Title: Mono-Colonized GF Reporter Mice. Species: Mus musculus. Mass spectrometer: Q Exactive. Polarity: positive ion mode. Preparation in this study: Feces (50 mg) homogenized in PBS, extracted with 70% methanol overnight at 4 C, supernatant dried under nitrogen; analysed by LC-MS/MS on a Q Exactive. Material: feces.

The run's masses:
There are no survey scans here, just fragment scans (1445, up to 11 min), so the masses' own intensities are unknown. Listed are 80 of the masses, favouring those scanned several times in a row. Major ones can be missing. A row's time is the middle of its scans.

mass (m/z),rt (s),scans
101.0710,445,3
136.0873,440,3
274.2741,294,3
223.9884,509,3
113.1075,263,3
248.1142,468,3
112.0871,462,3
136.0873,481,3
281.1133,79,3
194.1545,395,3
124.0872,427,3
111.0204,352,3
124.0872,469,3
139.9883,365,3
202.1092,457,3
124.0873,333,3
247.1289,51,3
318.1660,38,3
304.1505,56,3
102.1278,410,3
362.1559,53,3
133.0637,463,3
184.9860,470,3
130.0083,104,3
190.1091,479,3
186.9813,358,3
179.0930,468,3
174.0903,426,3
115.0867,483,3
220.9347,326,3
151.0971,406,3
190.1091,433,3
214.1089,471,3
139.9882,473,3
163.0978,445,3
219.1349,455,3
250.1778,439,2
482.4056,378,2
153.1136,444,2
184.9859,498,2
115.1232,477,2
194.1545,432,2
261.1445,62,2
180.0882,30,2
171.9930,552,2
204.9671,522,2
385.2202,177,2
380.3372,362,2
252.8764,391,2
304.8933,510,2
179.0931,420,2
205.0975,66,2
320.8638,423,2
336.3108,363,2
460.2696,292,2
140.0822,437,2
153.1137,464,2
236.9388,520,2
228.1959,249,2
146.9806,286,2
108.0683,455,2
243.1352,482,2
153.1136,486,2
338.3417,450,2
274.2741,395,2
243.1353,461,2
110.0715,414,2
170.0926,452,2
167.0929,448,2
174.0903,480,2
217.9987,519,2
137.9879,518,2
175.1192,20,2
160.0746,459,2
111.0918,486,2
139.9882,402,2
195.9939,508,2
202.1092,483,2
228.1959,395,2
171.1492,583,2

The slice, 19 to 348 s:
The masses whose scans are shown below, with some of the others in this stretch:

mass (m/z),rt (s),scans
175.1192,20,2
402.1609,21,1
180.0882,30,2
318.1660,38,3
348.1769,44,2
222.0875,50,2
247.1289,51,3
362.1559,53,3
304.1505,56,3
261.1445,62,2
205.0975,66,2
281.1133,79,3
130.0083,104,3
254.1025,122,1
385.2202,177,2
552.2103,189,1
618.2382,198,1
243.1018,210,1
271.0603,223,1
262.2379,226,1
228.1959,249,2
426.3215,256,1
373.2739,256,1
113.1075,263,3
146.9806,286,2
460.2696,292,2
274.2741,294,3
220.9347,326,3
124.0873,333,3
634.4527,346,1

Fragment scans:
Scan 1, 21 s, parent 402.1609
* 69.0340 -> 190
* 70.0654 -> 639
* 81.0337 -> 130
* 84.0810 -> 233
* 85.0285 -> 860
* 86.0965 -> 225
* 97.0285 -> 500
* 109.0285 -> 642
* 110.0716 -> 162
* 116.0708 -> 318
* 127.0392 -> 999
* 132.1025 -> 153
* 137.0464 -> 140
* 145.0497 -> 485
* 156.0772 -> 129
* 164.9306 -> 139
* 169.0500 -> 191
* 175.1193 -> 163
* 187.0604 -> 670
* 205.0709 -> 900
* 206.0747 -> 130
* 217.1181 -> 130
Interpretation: The ion is C14H28NO12+.
Assigned peaks: 205.0709 C8H13O6+; 187.0604 C8H11O5+; 169.0500 C8H9O4+; 145.0497 C6H9O4+; 127.0392 C6H7O3+; 109.0285 C6H5O2+; 97.0285 C5H5O2+; 85.0285 C4H5O2+; 81.0337 C5H5O+; 69.0340 C4H5O+

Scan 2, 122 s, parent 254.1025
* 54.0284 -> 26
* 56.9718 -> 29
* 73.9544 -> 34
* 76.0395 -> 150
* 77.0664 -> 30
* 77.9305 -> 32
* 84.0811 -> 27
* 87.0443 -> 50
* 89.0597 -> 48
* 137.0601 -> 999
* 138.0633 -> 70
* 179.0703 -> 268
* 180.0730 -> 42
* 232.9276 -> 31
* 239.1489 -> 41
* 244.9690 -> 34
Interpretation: C12H16NO5+; most likely C12H15NO5 as [M+H]+. No structure assigned.
Ranked candidates for C12H15NO5 [M+H]+: 2-[3-(4-hydroxy-3-methoxyphenyl)propanoylamino]acetic acid, COc1cc(CCC(=O)NCC(=O)O)ccc1O (in silico) (0.15); none of these (0.85)
Assigned peaks: 179.0703 C10H11O3+ loss of C2H5NO2; 137.0601 C8H9O2+; 89.0597 C4H9O2+; 87.0443 C4H7O2+; 76.0395 C2H6NO2+

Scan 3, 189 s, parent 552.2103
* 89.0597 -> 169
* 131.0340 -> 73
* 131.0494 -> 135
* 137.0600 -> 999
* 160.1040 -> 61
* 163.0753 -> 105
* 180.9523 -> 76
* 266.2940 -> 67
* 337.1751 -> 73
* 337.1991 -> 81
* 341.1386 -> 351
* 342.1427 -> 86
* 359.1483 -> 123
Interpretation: C26H34NO12+; most likely C26H30O12 as [M+NH4]+. No structure assigned. Likely class: Lignan glycosides.
Assigned peaks: 359.1483 C20H23O6+; 341.1386 C20H21O5+; 163.0753 C10H11O2+; 137.0600 C8H9O2+; 131.0494 C9H7O+; 131.0340 C5H7O4+; 89.0597 C4H9O2+

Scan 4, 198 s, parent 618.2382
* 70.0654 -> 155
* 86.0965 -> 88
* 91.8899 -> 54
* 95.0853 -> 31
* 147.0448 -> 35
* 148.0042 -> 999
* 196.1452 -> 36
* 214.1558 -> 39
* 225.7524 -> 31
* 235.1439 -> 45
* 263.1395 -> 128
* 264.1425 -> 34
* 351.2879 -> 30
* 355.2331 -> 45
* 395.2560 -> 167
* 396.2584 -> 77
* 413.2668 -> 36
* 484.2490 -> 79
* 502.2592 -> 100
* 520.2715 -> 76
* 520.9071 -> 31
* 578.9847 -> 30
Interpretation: C26H45NNaO10S2+; most likely C26H45NO10S2 as [M+Na]+. No structure assigned. Likely class: Steroids and steroid derivatives.
Ranked candidates for C26H45NO10S2 [M+Na]+: CC(CCC(=O)NCCS(=O)(=O)O)C1CCC2C3C(OS(=O)(=O)O)CC4CC(O)CCC4(C)C3CC(O)C12C (0.10); 3-Sulfocholyltaurine, CC(CCC(=O)NCCS(=O)(=O)O)C1CCC2C3C(O)CC4CC(OS(=O)(=O)O)CCC4(C)C3CC(O)C12C (0.09); CC(CCC(=O)NCCS(=O)(=O)O)C1CCC2C3C(OS(=O)(=O)O)C(O)C4CC(O)CCC4(C)C3CCC12C (0.06); none of these (0.75)
Assigned peaks: 520.2715 C26H43NNaO6S+ loss of H2O4S; 355.2331 C16H35O8+; 148.0042 C2H7NNaO3S+; 86.0965 C5H12N+; 70.0654 C4H8N+

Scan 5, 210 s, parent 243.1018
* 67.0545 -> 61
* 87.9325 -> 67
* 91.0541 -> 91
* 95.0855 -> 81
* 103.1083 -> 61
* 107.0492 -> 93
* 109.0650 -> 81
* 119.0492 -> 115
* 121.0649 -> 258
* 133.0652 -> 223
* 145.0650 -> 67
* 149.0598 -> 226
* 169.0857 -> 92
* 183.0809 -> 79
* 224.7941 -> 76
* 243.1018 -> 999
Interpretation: The ion is C15H15O3+.
Assigned peaks: 243.1018 C15H15O3+ (precursor); 183.0809 C13H11O+ loss of C2H4O2; 149.0598 C9H9O2+ loss of C6H6O; 145.0650 C10H9O+ loss of C5H6O2; 133.0652 C9H9O+; 121.0649 C8H9O+; 119.0492 C8H7O+; 109.0650 C7H9O+; 107.0492 C7H7O+; 95.0855 C7H11+; 91.0541 C7H7+; 67.0545 C5H7+

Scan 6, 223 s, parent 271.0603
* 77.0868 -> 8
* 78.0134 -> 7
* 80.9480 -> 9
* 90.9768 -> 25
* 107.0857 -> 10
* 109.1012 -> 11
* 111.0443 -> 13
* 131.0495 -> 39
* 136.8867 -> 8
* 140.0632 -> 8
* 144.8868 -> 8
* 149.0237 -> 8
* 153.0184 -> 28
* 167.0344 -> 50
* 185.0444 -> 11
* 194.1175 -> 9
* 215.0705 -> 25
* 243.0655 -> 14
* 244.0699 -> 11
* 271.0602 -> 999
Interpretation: The ion is C15H11O5+.
Assigned peaks: 271.0602 C15H11O5+ (precursor); 243.0655 C14H11O4+ loss of CO; 215.0705 C13H11O3+ loss of C2O2; 167.0344 C8H7O4+; 153.0184 C7H5O4+; 149.0237 C8H5O3+; 140.0632 C11H8+•; 131.0495 C9H7O+

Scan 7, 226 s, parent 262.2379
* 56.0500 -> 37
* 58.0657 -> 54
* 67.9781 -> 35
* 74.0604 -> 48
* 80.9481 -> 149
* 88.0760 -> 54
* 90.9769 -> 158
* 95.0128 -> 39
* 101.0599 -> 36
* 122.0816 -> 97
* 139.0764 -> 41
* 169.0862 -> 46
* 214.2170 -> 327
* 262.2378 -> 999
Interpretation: The ion is C14H32NO3+. Likely class: Organonitrogen compounds.
Ranked candidates for C14H32NO3 [M]+: CCCCCCCCCC[N+](O)(CCO)CCO (in silico) (0.15); none of these (0.85)
Assigned peaks: 262.2378 C14H32NO3+ (precursor); 214.2170 C13H28NO+ loss of CH4O2; 122.0816 C4H12NO3+; 101.0599 C5H9O2+; 88.0760 C4H10NO+; 74.0604 C3H8NO+; 58.0657 C3H8N+; 56.0500 C3H6N+

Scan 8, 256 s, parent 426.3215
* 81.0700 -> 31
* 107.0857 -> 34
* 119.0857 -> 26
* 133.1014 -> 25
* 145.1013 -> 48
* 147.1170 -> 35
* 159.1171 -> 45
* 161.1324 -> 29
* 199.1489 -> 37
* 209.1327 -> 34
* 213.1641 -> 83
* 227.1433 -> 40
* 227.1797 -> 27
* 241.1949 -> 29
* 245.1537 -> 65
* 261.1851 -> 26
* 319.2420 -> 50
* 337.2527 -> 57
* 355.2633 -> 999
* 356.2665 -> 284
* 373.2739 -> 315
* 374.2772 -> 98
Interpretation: Neutral formula C24H40O5 ([M+NH4]+); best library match cholic acid, SMILES C(=O)(O)CCC(C)C1CCC2C3C(O)CC4CC(O)CCC4(C)C3CC(O)C12C.
Assigned peaks: 373.2739 C24H37O3+ loss of 2 H2O + NH3; 355.2633 C24H35O2+; 337.2527 C24H33O+; 227.1797 C17H23+; 227.1433 C16H19O+; 213.1641 C16H21+; 209.1327 C16H17+; 199.1489 C15H19+; 161.1324 C12H17+; 159.1171 C12H15+; 147.1170 C11H15+; 145.1013 C11H13+; 133.1014 C10H13+; 119.0857 C9H11+; 107.0857 C8H11+; 81.0700 C6H9+

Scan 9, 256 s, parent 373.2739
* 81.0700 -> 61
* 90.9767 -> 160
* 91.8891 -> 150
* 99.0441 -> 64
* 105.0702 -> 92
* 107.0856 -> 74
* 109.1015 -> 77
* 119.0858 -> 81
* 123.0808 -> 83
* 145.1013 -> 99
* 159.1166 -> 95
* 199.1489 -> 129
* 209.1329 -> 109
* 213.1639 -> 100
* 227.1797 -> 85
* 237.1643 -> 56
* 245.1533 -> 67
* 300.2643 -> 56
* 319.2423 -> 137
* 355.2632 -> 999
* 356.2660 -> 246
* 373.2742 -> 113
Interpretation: Appears at about the same time as scan 8, and the two masses fit one molecule, C24H40O5, as [M+NH4]+ there and [M+H-2H2O]+ here. The ion is then C24H37O3+.
Assigned peaks: 373.2742 C24H37O3+ (precursor); 355.2632 C24H35O2+ loss of H2O; 319.2423 C24H31+ loss of 3 H2O; 245.1533 C16H21O2+; 227.1797 C17H23+; 213.1639 C16H21+; 199.1489 C15H19+; 159.1166 C12H15+; 145.1013 C11H13+; 123.0808 C8H11O+; 119.0858 C9H11+; 109.1015 C8H13+; 107.0856 C8H11+; 105.0702 C8H9+; 99.0441 C5H7O2+; 81.0700 C6H9+

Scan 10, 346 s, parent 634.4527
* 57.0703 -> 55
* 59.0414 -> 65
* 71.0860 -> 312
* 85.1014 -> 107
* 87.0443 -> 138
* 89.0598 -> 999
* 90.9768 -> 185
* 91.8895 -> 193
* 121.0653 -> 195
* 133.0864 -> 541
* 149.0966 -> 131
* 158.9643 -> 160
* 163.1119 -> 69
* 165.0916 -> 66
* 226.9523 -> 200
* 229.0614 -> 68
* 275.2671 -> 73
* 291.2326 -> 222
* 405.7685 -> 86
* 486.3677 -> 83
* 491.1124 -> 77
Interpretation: Tentative: Nonoxynol-9 (C33H60O10, [M+NH4]+), C(COCCOCCOCCO)OCCOCCOCCOCCOCCOc1ccc(CCCCCCCCC)cc1, or a close isomer.
Assigned peaks: 291.2326 C19H31O2+; 165.0916 C10H13O2+; 163.1119 C11H15O+; 149.0966 C10H13O+; 133.0864 C6H13O3+; 121.0653 C8H9O+; 89.0598 C4H9O2+; 87.0443 C4H7O2+; 85.1014 C6H13+; 71.0860 C5H11+; 57.0703 C4H9+

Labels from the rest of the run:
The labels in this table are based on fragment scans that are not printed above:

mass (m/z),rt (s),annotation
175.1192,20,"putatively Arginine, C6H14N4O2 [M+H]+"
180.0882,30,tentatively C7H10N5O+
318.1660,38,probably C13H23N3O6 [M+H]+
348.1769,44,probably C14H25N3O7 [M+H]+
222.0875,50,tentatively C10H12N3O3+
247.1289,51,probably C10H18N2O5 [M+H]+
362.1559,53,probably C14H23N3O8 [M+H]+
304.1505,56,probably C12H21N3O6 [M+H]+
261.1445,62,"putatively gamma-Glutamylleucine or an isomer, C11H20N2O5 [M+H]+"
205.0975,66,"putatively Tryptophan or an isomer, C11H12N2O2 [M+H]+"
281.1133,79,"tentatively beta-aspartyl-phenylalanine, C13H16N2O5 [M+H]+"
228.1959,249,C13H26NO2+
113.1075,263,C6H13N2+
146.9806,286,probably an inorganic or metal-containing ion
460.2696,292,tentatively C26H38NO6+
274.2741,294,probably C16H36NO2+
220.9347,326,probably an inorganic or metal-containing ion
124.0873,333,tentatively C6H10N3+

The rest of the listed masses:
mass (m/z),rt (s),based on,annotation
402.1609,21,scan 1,C14H28NO12+
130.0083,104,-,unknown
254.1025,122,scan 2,probably C12H15NO5 [M+H]+
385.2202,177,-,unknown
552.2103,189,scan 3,probably C26H30O12 [M+NH4]+
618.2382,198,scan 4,probably C26H45NO10S2 [M+Na]+
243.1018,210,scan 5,C15H15O3+
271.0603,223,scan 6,C15H11O5+
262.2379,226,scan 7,C14H32NO3+
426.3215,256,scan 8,"putatively cholic acid, C24H40O5 [M+NH4]+"
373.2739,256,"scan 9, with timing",probably [M+H-2H2O]+ of the molecule that gives 426.3215 (putatively cholic acid)
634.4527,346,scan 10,"tentatively Nonoxynol-9 or an isomer, C33H60O10 [M+NH4]+, usually a lab contaminant"

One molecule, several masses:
- At 256 s, 2 masses probably come from one molecule, putatively cholic acid (C24H40O5): 426.3215 [M+NH4]+ and 373.2739 [M+H-2H2O]+.